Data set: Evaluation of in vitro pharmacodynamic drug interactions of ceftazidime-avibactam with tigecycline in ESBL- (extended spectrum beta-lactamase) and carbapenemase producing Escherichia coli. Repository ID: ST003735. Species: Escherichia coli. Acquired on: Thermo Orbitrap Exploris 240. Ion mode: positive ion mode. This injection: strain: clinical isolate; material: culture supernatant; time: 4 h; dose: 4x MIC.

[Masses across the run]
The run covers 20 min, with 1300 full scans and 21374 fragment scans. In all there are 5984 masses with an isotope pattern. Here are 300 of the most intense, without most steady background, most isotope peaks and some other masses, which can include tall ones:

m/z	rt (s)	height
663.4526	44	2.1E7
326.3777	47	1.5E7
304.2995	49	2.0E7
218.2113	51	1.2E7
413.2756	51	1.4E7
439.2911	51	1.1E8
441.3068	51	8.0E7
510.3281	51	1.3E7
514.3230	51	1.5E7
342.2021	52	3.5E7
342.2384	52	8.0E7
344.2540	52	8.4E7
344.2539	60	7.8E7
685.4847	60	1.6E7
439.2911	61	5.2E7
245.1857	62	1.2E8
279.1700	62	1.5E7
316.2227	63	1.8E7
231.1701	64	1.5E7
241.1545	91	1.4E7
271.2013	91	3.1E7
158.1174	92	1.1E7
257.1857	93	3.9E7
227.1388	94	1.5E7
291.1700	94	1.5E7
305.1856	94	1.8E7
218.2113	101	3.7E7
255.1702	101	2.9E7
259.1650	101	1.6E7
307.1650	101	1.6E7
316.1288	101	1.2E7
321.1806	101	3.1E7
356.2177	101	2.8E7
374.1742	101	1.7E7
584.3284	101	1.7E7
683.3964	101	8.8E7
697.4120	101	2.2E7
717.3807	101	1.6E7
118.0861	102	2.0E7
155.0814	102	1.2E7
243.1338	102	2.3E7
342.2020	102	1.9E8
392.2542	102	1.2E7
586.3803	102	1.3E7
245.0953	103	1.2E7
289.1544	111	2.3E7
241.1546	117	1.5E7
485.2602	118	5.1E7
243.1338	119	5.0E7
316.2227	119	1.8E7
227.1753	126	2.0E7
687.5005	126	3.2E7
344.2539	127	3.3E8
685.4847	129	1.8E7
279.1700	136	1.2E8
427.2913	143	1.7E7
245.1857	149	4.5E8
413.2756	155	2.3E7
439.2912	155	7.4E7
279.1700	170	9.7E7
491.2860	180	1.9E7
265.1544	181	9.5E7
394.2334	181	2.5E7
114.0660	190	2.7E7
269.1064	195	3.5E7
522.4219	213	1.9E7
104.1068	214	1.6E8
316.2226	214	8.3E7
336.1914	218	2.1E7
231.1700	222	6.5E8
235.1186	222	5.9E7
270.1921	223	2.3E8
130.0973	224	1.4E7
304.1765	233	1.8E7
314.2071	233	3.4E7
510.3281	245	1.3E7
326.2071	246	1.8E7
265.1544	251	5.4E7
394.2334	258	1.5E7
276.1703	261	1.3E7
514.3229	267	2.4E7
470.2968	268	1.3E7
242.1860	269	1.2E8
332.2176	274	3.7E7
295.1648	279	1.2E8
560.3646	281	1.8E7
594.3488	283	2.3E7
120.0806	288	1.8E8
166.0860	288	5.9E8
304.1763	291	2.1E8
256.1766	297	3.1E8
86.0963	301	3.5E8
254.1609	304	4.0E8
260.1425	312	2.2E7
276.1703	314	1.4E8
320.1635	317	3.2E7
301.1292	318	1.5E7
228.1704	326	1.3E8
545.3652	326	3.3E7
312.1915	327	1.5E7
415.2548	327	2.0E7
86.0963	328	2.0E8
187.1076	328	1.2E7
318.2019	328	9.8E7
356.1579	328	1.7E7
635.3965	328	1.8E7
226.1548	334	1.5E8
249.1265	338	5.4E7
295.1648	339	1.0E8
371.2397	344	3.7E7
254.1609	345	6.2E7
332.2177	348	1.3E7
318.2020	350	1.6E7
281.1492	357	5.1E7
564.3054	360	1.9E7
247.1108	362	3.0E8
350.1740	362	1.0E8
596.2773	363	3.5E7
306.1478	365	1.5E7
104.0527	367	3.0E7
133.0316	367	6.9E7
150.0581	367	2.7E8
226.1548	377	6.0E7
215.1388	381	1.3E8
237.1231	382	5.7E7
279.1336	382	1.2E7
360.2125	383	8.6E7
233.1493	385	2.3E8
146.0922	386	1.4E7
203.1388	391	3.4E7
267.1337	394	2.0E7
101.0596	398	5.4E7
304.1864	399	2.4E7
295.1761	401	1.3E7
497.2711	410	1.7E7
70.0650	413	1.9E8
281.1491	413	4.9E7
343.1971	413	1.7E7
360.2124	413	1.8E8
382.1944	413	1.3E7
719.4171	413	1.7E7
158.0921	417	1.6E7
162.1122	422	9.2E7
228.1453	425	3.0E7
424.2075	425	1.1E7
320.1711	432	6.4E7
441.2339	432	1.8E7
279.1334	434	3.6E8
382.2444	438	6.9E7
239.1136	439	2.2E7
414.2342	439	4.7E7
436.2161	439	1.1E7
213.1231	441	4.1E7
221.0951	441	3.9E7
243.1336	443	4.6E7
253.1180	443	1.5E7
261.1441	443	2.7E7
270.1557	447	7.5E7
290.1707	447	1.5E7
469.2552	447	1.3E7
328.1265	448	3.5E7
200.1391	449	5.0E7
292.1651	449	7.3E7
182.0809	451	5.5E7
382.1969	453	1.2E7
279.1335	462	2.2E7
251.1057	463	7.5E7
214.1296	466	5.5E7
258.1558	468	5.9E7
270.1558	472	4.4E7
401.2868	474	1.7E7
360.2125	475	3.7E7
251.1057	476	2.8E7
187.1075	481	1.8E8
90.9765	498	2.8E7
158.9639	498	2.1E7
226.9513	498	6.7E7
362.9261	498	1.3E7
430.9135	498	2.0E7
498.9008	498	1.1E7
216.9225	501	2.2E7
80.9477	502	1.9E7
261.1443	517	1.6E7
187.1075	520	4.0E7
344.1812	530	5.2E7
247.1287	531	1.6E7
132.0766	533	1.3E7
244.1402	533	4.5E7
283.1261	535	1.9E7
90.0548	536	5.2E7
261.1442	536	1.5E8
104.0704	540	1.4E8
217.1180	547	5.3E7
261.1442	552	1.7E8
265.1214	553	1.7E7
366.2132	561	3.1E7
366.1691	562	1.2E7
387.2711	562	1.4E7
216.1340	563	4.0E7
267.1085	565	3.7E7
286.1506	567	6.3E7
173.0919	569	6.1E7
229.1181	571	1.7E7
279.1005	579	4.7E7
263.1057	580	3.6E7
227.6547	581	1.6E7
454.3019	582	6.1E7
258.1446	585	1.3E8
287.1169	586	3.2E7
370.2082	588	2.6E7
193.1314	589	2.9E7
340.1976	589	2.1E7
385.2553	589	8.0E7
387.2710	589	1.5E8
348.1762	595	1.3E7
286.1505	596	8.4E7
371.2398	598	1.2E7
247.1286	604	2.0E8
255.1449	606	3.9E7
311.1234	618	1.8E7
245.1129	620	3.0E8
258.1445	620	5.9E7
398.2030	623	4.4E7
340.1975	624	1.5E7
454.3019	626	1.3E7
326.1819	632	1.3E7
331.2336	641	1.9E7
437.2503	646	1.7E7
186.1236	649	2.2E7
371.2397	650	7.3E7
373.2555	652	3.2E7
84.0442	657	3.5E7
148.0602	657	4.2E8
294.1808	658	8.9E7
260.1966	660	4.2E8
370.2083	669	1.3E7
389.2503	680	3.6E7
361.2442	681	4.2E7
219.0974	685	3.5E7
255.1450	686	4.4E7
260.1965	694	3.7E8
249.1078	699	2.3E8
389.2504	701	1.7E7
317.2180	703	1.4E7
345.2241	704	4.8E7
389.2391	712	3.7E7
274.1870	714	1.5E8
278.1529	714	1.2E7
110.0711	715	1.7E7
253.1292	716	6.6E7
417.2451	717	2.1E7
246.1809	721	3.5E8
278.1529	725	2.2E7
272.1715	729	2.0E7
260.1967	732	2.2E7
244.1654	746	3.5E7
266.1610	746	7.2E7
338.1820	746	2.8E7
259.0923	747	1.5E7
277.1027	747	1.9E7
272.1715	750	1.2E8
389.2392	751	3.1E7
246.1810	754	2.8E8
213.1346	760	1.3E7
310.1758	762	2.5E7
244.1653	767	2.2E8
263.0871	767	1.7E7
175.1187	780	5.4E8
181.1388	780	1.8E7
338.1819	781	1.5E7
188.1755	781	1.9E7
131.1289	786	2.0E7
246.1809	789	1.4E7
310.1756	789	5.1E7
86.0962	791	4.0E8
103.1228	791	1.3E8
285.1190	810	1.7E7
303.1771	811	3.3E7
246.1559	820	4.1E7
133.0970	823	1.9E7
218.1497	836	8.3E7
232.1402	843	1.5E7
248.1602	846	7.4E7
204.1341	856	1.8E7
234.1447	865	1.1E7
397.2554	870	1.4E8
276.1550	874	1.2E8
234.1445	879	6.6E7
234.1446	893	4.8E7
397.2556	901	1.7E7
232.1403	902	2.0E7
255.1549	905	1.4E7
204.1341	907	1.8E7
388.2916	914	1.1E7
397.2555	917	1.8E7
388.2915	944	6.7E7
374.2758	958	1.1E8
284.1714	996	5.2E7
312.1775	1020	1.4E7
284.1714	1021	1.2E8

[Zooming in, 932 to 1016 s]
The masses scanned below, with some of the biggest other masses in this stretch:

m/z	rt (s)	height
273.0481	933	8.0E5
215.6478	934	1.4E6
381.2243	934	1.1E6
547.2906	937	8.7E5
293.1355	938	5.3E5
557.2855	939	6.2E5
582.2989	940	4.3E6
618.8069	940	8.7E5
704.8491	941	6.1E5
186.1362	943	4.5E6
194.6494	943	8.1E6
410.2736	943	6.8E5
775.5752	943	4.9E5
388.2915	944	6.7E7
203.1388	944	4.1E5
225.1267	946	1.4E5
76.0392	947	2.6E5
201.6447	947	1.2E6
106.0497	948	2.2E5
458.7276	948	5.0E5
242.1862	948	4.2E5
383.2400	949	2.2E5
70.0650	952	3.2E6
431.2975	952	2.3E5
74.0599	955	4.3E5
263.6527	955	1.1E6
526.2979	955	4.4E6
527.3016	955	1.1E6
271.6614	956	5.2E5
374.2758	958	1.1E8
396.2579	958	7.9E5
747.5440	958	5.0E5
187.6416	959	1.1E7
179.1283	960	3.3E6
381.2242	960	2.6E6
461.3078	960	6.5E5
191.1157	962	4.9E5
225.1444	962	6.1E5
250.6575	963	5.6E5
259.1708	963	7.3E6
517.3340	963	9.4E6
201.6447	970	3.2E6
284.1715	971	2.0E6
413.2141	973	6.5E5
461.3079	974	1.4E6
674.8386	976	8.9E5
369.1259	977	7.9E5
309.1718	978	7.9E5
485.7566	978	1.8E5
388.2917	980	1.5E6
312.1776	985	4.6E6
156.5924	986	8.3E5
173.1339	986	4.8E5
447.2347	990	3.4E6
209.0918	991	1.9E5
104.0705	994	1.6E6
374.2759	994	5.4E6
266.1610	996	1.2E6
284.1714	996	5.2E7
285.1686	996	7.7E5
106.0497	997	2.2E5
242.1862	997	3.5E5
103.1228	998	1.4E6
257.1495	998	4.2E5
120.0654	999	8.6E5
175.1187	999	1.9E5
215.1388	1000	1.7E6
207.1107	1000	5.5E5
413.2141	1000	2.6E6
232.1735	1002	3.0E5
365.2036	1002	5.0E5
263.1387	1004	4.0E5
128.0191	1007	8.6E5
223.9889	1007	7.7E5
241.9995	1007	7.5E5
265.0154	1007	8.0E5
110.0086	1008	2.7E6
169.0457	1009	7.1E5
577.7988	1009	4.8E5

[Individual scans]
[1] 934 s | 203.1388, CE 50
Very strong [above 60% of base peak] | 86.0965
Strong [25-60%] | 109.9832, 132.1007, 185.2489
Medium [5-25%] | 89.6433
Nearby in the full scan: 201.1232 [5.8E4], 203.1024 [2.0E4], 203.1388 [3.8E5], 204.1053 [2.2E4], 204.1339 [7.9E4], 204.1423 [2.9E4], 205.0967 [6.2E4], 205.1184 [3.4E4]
C9H19N2O3+; most likely C9H18N2O3 as [M+H]+. No structure assigned.

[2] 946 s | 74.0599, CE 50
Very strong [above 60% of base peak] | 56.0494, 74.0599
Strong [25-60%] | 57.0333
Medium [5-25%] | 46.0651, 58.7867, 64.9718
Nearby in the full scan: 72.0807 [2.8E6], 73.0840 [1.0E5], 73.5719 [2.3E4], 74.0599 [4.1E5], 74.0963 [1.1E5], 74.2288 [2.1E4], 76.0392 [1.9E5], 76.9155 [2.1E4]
C3H8NO+; most likely C3H7NO as [M+H]+. No structure assigned.
Annotated peaks: 46.0651 C2H8N+ loss of CO; 56.0494 C3H6N+ loss of H2O; 57.0333 C3H5O+ loss of NH3; 74.0599 precursor
Candidates for C3H7NO [M+H]+, with the chance of each: Aminoacetone, CC(=O)CN: 39%; Propanamide, CCC(N)=O: 9%; 2-aminoprop-2-en-1-ol, C=C(N)CO: 3%; not listed: 49%

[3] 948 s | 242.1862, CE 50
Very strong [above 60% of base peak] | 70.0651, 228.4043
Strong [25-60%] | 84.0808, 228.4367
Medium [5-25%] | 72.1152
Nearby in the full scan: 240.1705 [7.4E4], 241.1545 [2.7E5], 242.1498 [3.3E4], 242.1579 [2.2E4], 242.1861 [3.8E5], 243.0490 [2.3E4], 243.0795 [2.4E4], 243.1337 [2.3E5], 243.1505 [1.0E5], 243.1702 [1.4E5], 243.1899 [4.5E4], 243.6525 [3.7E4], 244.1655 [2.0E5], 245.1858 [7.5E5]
Best ion formula, uncertain: C12H24N3O2+.
Annotated peaks: 70.0651 C4H8N+ loss of C8H16N2O2; 84.0808 C5H10N+ loss of C7H14N2O2

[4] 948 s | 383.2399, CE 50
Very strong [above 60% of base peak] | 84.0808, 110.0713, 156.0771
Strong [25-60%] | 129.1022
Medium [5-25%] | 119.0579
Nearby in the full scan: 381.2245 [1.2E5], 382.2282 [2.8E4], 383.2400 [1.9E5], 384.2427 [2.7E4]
[M+H]+ of C17H30N6O4; a weak lead is CC(C)C(NC(=O)C(N)CCCCN)C(=O)NC(Cc1cnc[nH]1)C(=O)O or something close to it. Likely class: Polypeptides.
Annotated peaks: 84.0808 C5H10N+; 110.0713 C5H8N3+; 129.1022 C6H13N2O+; 156.0771 C6H10N3O2+

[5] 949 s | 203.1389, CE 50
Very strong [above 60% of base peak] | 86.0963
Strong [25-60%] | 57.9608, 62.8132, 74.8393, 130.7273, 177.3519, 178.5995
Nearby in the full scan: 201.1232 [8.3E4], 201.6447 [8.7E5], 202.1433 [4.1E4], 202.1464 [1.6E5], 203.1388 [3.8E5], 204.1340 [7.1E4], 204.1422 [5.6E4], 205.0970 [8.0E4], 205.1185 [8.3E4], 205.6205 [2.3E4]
The ion is C9H19N2O3+. This scan alone may not settle the call. Much of the strong signal is not assigned to this ion.

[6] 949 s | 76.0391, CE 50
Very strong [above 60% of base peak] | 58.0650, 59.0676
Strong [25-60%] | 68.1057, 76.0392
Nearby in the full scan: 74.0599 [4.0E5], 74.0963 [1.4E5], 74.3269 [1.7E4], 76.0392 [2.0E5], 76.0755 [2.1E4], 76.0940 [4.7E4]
Best ion formula, uncertain: C2H6NO2+. Much of the strong signal is not assigned to this ion.

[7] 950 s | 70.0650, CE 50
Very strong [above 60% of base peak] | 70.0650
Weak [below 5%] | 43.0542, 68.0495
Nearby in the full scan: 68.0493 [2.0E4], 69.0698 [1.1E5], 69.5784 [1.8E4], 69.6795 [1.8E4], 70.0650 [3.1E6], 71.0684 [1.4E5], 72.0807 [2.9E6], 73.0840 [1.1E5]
The ion is C4H8N+.
Annotated peaks: 43.0542 C3H7+ loss of HCN; 70.0650 precursor

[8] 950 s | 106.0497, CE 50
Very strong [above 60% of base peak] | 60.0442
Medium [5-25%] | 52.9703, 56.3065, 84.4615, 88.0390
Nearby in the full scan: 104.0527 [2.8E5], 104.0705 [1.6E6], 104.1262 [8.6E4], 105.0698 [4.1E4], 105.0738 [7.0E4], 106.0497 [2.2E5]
C3H8NO3+; most likely C3H7NO3 as [M+H]+. No structure assigned.
Annotated peaks: 60.0442 C2H6NO+ loss of CH2O2; 88.0390 C3H6NO2+ loss of H2O
Candidates for C3H7NO3 [M+H]+, with the chance of each: SERINE, NC(CO)C(=O)O: 43%; 1-amino-1,3-dihydroxypropan-2-one, NC(O)C(=O)CO: 7%; 2-amino-2-hydroxypropanoic acid, CC(N)(O)C(=O)O: 6%; 2,2-dihydroxypropanamide, CC(O)(O)C(N)=O: 6%; not listed: 38%

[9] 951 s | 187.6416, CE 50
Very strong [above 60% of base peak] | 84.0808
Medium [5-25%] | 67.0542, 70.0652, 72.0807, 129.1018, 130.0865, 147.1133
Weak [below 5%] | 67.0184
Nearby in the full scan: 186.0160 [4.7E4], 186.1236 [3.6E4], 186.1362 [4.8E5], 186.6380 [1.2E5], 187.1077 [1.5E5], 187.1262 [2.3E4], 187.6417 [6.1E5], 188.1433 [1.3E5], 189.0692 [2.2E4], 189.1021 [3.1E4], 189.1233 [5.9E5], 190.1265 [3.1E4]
No annotation.

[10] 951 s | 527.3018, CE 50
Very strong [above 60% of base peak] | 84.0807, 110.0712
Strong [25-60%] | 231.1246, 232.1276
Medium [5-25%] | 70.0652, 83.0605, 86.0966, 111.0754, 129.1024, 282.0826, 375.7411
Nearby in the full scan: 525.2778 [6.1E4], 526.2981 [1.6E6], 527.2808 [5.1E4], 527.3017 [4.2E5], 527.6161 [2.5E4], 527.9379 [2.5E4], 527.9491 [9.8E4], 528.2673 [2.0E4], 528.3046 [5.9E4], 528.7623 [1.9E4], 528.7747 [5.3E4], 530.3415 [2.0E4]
C23H40N7O7+; most likely C23H39N7O7 as [M+H]+. No structure assigned. Likely class: Polypeptides. The selected precursor is its M+1 isotope peak.

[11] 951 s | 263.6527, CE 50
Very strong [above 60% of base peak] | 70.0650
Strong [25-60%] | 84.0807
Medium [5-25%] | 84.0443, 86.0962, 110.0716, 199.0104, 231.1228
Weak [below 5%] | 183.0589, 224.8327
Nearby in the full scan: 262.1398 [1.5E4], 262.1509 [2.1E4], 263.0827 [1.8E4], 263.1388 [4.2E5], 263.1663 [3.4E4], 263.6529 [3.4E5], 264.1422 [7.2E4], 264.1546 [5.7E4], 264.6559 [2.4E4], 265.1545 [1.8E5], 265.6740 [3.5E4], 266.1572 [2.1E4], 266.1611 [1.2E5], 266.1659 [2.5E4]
No confident match or formula.

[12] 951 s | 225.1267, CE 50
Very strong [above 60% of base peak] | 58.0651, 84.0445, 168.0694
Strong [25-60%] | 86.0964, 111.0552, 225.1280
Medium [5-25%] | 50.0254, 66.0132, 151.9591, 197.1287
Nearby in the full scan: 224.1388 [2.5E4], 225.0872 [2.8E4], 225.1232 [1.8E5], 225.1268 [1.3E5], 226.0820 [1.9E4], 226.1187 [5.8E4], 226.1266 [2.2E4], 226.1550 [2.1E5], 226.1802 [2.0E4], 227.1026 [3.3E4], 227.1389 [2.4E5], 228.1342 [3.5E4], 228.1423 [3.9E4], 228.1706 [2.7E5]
The ion is C8H21N2O3S+. This scan alone may not settle the call. The spectrum may be mixed.
Annotated peaks: 58.0651 C3H8N+ loss of C5H13NO3S; 84.0445 C4H6NO+; 86.0964 C5H12N+ loss of C3H9NO3S; 111.0552 C5H7N2O+; 168.0694 C5H14NO3S+ loss of C3H7N; 225.1280 precursor
Candidates for C8H21N2O3S [M]+, with the chance of each: 3-aminopropyl-dimethyl-(3-sulfopropyl)azanium, C[N+](C)(CCCN)CCCS(=O)(=O)O: 22%; not listed: 78%

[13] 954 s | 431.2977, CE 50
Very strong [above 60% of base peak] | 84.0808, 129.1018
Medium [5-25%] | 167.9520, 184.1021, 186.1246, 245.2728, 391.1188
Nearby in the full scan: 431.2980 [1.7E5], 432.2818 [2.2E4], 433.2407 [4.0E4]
C19H39N6O5+; most likely C19H38N6O5 as [M+H]+. No structure assigned.
Annotated peaks: 84.0808 C5H10N+; 129.1018 C6H13N2O+

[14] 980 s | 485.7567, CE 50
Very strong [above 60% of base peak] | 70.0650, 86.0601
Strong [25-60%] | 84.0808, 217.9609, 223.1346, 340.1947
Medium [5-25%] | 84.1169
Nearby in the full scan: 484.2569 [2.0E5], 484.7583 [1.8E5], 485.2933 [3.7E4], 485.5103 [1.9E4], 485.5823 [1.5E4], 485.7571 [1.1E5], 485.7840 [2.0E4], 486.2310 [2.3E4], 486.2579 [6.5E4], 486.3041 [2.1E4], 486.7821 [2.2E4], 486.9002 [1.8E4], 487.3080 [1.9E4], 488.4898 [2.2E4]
Small ions: 86.0601 C4H8NO+, 84.0808 C5H10N+, 70.0650 C4H8N+. Often a marker: 84.0808 (lysine or pipecolate immonium), 70.0650 (proline immonium); isomers are possible. The spectrum may be mixed.

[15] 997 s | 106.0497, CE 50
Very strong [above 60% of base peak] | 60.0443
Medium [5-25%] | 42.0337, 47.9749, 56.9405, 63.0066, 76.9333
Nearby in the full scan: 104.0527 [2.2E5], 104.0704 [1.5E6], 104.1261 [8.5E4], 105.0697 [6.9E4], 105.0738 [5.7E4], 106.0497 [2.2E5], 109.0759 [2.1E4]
[M+H]+ of C3H7NO3, probably SERINE, NC(CO)C(=O)O. Likely class: Carboxylic acids and derivatives. This scan alone may not settle the call.
Annotated peaks: 42.0337 C2H4N+ loss of CH2O2 + H2O; 60.0443 C2H6NO+ loss of CH2O2
Candidates for C3H7NO3 [M+H]+, with the chance of each: SERINE, NC(CO)C(=O)O: 79%; not listed: 21%

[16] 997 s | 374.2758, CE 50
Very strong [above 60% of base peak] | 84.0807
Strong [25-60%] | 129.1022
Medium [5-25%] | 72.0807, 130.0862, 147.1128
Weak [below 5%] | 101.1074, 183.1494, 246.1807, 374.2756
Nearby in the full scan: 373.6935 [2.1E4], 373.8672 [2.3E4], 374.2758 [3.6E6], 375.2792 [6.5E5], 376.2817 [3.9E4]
[M+H]+ of C17H35N5O4; a weak lead is lysylvalyllysine, CC(C)C(NC(=O)C(N)CCCCN)C(=O)NC(CCCCN)C(=O)O or something close to it. Likely class: Polypeptides.
Annotated peaks: 72.0807 C4H10N+; 84.0807 C5H10N+; 101.1074 C5H13N2+; 129.1022 C6H13N2O+; 130.0862 C6H12NO2+; 147.1128 C6H15N2O2+; 183.1494 C10H19N2O+ loss of C7H17N3O3; 246.1807 C11H24N3O3+ loss of C6H12N2O; 374.2756 precursor

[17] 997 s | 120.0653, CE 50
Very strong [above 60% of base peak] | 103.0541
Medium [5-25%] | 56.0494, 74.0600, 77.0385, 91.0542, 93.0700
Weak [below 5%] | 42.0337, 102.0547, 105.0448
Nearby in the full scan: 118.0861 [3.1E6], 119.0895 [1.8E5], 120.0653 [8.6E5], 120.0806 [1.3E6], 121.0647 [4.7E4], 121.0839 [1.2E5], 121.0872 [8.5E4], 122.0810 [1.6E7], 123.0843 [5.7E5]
The ion is C4H10NO3+. The spectrum may be mixed.

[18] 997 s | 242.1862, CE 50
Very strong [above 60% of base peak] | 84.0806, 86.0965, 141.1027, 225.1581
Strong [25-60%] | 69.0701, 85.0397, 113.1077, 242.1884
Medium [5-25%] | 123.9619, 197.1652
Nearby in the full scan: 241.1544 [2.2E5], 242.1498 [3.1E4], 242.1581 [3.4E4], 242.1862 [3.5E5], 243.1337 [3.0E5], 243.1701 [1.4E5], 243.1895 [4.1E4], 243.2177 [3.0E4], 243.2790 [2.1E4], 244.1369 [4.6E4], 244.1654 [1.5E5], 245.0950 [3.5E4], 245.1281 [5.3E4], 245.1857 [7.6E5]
C12H24N3O2+; most likely C12H23N3O2 as [M+H]+. No structure assigned.
Annotated peaks: 69.0701 C5H9+ loss of C7H15N3O2; 84.0806 C5H10N+ loss of C7H14N2O2; 85.0397 C3H5N2O+ loss of C9H19NO; 86.0965 C5H12N+ loss of C7H12N2O2; 113.1077 C6H13N2+ loss of C6H11NO2; 141.1027 C7H13N2O+ loss of C5H11NO; 197.1652 C11H21N2O+ loss of CH3NO; 242.1884 precursor
Candidates for C12H23N3O2 [M+H]+, with the chance of each: 3-(4-aminobutyl)-6-(2-methylpropyl)piperazine-2,5-dione, CC(C)CC1NC(=O)C(CCCCN)NC1=O: 34%; 3-(4-aminobutyl)-6-[(2S)-butan-2-yl]piperazine-2,5-dione, CCC(C)C1NC(=O)C(CCCCN)NC1=O (in silico): 12%; not listed: 54%

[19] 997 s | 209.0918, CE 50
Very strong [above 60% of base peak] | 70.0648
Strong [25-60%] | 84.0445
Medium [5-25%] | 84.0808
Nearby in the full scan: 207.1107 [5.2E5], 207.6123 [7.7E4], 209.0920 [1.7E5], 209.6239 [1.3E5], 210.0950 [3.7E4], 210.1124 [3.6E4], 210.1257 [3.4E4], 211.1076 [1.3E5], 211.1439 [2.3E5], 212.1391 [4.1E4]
C10H13N2O3+; most likely C10H12N2O3 as [M+H]+. No structure assigned.
Annotated peaks: 70.0648 C4H8N+ loss of C6H5NO3; 84.0445 C4H6NO+ loss of C6H7NO2; 84.0808 C5H10N+ loss of C5H3NO3
Candidates for C10H14N2O4 [M+H-H2O]+, with the chance of each: PyroGlu-Pro, O=C1CCC(C(=O)N2CCCC2C(=O)O)N1: 10%; not listed: 90%

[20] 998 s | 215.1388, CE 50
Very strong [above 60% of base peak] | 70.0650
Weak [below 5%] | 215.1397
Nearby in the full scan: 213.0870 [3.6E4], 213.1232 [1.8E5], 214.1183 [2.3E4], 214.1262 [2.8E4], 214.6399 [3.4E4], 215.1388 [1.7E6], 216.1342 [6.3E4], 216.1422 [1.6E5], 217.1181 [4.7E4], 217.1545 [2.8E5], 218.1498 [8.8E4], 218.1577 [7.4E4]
[M+H]+ of C10H18N2O3; probably H-Pro-Val-OH, CC(C)C(NC(=O)C1CCCN1)C(=O)O or a near isomer.
Annotated peaks: 70.0650 C4H8N+ loss of C6H11NO3; 215.1397 precursor

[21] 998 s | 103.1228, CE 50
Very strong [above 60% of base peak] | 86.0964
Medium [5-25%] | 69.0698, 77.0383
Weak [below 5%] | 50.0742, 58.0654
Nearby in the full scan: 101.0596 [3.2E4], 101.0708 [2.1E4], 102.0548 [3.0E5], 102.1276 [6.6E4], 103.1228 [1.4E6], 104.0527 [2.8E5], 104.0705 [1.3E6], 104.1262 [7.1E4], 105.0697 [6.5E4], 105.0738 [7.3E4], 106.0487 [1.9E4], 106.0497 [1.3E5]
[M+H]+ of C5H14N2, probably Cadaverine, NCCCCCN. Likely class: Organonitrogen compounds.
Annotated peaks: 86.0964 C5H12N+ loss of NH3
Candidates for C5H14N2 [M+H]+, with the chance of each: Cadaverine, NCCCCCN: 75%; not listed: 25%

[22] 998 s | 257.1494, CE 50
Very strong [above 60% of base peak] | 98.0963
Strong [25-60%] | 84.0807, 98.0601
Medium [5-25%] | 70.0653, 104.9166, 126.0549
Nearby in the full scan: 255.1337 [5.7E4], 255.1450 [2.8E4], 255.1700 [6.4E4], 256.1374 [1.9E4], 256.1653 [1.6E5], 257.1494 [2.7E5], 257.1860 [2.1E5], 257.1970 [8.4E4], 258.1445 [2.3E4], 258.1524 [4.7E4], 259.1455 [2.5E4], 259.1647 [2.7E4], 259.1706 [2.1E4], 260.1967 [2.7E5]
C12H21N2O4+; most likely C12H20N2O4 as [M+H]+. No structure assigned. Likely class: Carboxylic acids and derivatives. The spectrum may be mixed.
Annotated peaks: 70.0653 C4H8N+ loss of C8H13NO4; 84.0807 C5H10N+ loss of C7H11NO4; 98.0601 C5H8NO+ loss of C7H13NO3; 98.0963 C6H12N+ loss of C6H9NO4; 126.0549 C6H8NO2+ loss of C6H13NO2
Candidates for C12H20N2O4 [M+H]+, with the chance of each: CCC(C)C(NC(=O)CN1CCCC1=O)C(=O)O: 10%; CC(C)CC(NC(=O)C1CCCN1C=O)C(=O)O (in silico): 6%; CCC(C)C(NC(=O)C1CCCN1C=O)C(=O)O (in silico): 5%; CC(C)CC(NC(=O)CN1CCCC1=O)C(=O)O: 3%; not listed: 76%

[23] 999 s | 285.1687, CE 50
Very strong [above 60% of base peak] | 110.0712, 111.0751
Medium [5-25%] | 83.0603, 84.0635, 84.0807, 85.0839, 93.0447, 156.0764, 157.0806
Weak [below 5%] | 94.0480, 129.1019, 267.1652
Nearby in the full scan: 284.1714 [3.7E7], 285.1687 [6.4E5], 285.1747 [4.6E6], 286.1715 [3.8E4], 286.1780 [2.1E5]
Small ions: 110.0712 C5H8N3+, 93.0447 C5H5N2+, 84.0807 C5H10N+, 83.0603 C4H7N2+. Often a marker: 110.0712 (histidine immonium); isomers are possible. The spectrum may be mixed.

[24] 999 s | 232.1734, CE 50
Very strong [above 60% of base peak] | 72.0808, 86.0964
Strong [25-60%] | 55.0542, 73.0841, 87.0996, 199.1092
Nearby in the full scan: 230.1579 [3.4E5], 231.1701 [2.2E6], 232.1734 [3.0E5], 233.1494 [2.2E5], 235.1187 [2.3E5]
[M+H]+ of C11H22N2O3; a weak lead is ValylIsoleucine, CCC(C)C(NC(=O)C(N)C(C)C)C(=O)O or something close to it. Likely class: Carboxylic acids and derivatives. The selected precursor is its M+1 isotope peak.

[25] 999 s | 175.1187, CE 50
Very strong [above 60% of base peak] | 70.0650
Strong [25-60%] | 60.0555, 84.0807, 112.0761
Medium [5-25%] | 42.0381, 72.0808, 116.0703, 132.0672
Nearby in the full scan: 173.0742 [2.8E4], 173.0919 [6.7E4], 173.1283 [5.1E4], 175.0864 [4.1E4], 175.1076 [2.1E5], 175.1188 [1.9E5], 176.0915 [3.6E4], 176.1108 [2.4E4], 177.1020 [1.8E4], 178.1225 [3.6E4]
[M+H]+ of C6H14N4O2, probably Arginine, NC(N)=NCCCC(N)C(=O)O. Likely class: Carboxylic acids and derivatives. The spectrum may be mixed.
Annotated peaks: 70.0650 C4H8N+ loss of C2H7N3O2; 72.0808 C4H10N+ loss of C2H5N3O2; 84.0807 C5H10N+ loss of CH5N3O2; 116.0703 C5H10NO2+ (*CCCC(N)C(=O)O)
Candidates for C6H14N4O2 [M+H]+, with the chance of each: Arginine, NC(N)=NCCCC(N)C(=O)O: 79%; not listed: 21%

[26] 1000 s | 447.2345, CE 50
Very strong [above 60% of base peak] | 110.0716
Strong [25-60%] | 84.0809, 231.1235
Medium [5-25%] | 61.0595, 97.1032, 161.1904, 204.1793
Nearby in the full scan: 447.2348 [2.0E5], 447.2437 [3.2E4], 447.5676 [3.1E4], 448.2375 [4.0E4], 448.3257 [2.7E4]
Best ion formula, uncertain: C21H31N6O5+.
Annotated peaks: 84.0809 C5H10N+; 110.0716 C5H8N3+
Candidates for C21H30N6O5 [M+H]+, with the chance of each: NCCCCC(NC(=O)C(N)Cc1cnc[nH]1)C(=O)NC(Cc1ccc(O)cc1)C(=O)O: 11%; NCCCCC(N)C(=O)NC(Cc1cnc[nH]1)C(=O)NC(Cc1ccc(O)cc1)C(=O)O: 4%; NCCCCC(NC(=O)C(Cc1ccc(O)cc1)NC(=O)C(N)Cc1cnc[nH]1)C(=O)O: 4%; not listed: 81%

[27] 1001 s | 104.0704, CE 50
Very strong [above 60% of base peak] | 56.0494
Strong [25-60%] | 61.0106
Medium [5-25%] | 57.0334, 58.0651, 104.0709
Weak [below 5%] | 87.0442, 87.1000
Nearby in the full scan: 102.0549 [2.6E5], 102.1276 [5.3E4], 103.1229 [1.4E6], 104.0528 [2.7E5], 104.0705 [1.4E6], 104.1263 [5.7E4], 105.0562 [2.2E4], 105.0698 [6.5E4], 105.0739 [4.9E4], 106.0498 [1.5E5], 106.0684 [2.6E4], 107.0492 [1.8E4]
C4H10NO2+; most likely C4H9NO2 as [M+H]+. No structure assigned.
Annotated peaks: 56.0494 C3H6N+ loss of CH4O2; 57.0334 C3H5O+ loss of CH5NO; 58.0651 C3H8N+ loss of CH2O2; 87.0442 C4H7O2+ loss of NH3; 104.0709 precursor
Candidates for C4H9NO2 [M+H]+, with the chance of each: (3-aminooxetan-3-yl)methanol, NC1(CO)COC1: 11%; not listed: 89%

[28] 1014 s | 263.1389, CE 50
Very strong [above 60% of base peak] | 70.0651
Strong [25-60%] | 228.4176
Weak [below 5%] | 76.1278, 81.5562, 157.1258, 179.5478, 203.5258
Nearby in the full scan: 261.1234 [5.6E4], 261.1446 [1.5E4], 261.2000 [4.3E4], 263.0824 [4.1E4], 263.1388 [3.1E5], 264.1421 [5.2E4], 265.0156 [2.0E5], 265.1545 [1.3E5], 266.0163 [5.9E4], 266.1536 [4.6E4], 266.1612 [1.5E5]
C14H19N2O3+; most likely C14H18N2O3 as [M+H]+. No structure assigned. This scan alone may not settle the call.
Annotated peaks: 70.0651 C4H8N+ loss of C10H11NO3
Candidates for C14H18N2O3 [M+H]+, with the chance of each: Prolylyphenylalanine, O=C(O)C(Cc1ccccc1)NC(=O)C1CCCN1: 10%; not listed: 90%

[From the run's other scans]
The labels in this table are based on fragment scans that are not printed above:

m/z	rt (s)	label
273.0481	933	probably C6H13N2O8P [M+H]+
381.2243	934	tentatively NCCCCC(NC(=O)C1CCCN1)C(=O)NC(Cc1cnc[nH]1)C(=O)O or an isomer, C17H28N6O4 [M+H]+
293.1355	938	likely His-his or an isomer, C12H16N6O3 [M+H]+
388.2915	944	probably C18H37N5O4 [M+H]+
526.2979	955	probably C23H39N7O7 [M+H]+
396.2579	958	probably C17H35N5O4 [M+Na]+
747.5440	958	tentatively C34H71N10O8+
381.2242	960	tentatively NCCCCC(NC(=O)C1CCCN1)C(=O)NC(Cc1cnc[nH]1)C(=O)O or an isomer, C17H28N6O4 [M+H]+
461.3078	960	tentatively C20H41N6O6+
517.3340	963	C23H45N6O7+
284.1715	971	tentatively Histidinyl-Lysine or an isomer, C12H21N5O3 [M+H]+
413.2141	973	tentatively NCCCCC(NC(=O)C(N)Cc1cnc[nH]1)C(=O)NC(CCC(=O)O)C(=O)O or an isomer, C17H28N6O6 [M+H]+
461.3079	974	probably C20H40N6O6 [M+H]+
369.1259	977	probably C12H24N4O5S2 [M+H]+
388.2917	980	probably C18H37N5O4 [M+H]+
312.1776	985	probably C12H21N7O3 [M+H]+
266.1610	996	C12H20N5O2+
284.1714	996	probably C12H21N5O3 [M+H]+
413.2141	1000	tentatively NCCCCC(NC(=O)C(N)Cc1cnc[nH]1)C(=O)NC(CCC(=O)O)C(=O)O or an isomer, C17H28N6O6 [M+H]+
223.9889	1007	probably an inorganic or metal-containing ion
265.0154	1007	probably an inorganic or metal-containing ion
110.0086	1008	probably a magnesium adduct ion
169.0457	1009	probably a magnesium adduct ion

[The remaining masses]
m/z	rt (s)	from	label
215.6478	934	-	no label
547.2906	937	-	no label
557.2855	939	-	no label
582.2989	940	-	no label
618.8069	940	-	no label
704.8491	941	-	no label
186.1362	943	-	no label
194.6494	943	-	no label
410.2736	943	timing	probably [M+Na]+ of the molecule that gives 388.2915 (C18H37N5O4)
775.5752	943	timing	probably [2M+H]+ of the molecule that gives 388.2915 (C18H37N5O4)
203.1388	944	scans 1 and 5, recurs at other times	probably C9H18N2O3 [M+H]+ (perhaps background, or a peak's tail)
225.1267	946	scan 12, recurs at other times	probably C8H21N2O3S+ (the spectrum may be mixed) (perhaps background, or a peak's tail)
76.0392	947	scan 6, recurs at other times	tentatively C2H6NO2+ (the spectrum may be mixed) (perhaps background, or a peak's tail)
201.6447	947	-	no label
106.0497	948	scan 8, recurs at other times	probably C3H7NO3 [M+H]+ (perhaps background, or a peak's tail)
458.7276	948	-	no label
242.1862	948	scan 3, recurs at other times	tentatively C12H24N3O2+ (perhaps background, or a peak's tail)
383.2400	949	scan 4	tentatively CC(C)C(NC(=O)C(N)CCCCN)C(=O)NC(Cc1cnc[nH]1)C(=O)O or an isomer, C17H30N6O4 [M+H]+
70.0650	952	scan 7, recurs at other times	C4H8N+ (perhaps background, or a peak's tail)
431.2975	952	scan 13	probably C19H38N6O5 [M+H]+
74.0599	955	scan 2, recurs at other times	probably C3H7NO [M+H]+ (perhaps background, or a peak's tail)
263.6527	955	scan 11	no label
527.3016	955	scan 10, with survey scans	probably an isotope peak of 526.2979
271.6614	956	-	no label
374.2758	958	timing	probably [M+H]+ of the molecule that gives 396.2579 (C17H35N5O4)
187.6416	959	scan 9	no label
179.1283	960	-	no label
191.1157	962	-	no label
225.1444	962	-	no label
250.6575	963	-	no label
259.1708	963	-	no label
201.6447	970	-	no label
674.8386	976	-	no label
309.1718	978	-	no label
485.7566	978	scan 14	no label
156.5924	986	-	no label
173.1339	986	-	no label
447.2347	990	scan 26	tentatively C21H31N6O5+
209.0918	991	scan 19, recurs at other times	probably C10H12N2O3 [M+H]+ (perhaps background, or a peak's tail)
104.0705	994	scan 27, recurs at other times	probably C4H9NO2 [M+H]+ (perhaps background, or a peak's tail)
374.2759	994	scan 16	tentatively lysylvalyllysine or an isomer, C17H35N5O4 [M+H]+
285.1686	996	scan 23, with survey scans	probably an isotope peak of 284.1714
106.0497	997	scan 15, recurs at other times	likely SERINE, C3H7NO3 [M+H]+ (perhaps background, or a peak's tail)
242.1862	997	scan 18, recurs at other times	probably C12H23N3O2 [M+H]+ (perhaps background, or a peak's tail)
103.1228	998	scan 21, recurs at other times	likely Cadaverine, C5H14N2 [M+H]+ (perhaps background, or a peak's tail)
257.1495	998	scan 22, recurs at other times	probably C12H20N2O4 [M+H]+ (the spectrum may be mixed) (perhaps background, or a peak's tail)
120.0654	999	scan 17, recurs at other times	probably C4H10NO3+ (the spectrum may be mixed) (perhaps background, or a peak's tail)
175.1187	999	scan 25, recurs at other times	likely Arginine, C6H14N4O2 [M+H]+ (the spectrum may be mixed) (perhaps background, or a peak's tail)
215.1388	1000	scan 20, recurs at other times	likely H-Pro-Val-OH or an isomer, C10H18N2O3 [M+H]+ (perhaps background, or a peak's tail)
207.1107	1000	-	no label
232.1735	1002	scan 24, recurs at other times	perhaps an isotope peak of C11H23N2O3+ (perhaps background, or a peak's tail)
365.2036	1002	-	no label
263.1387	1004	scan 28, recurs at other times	probably C14H18N2O3 [M+H]+ (perhaps background, or a peak's tail)
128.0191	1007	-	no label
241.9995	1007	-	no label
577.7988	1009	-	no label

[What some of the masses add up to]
- At 944 s, 3 masses probably come from one molecule, C18H37N5O4: 388.2915 [M+H]+, 410.2736 [M+Na]+ and 775.5752 [2M+H]+.
- At 958 s, 2 masses probably come from one molecule, C17H35N5O4: 396.2579 [M+Na]+ and 374.2758 [M+H]+.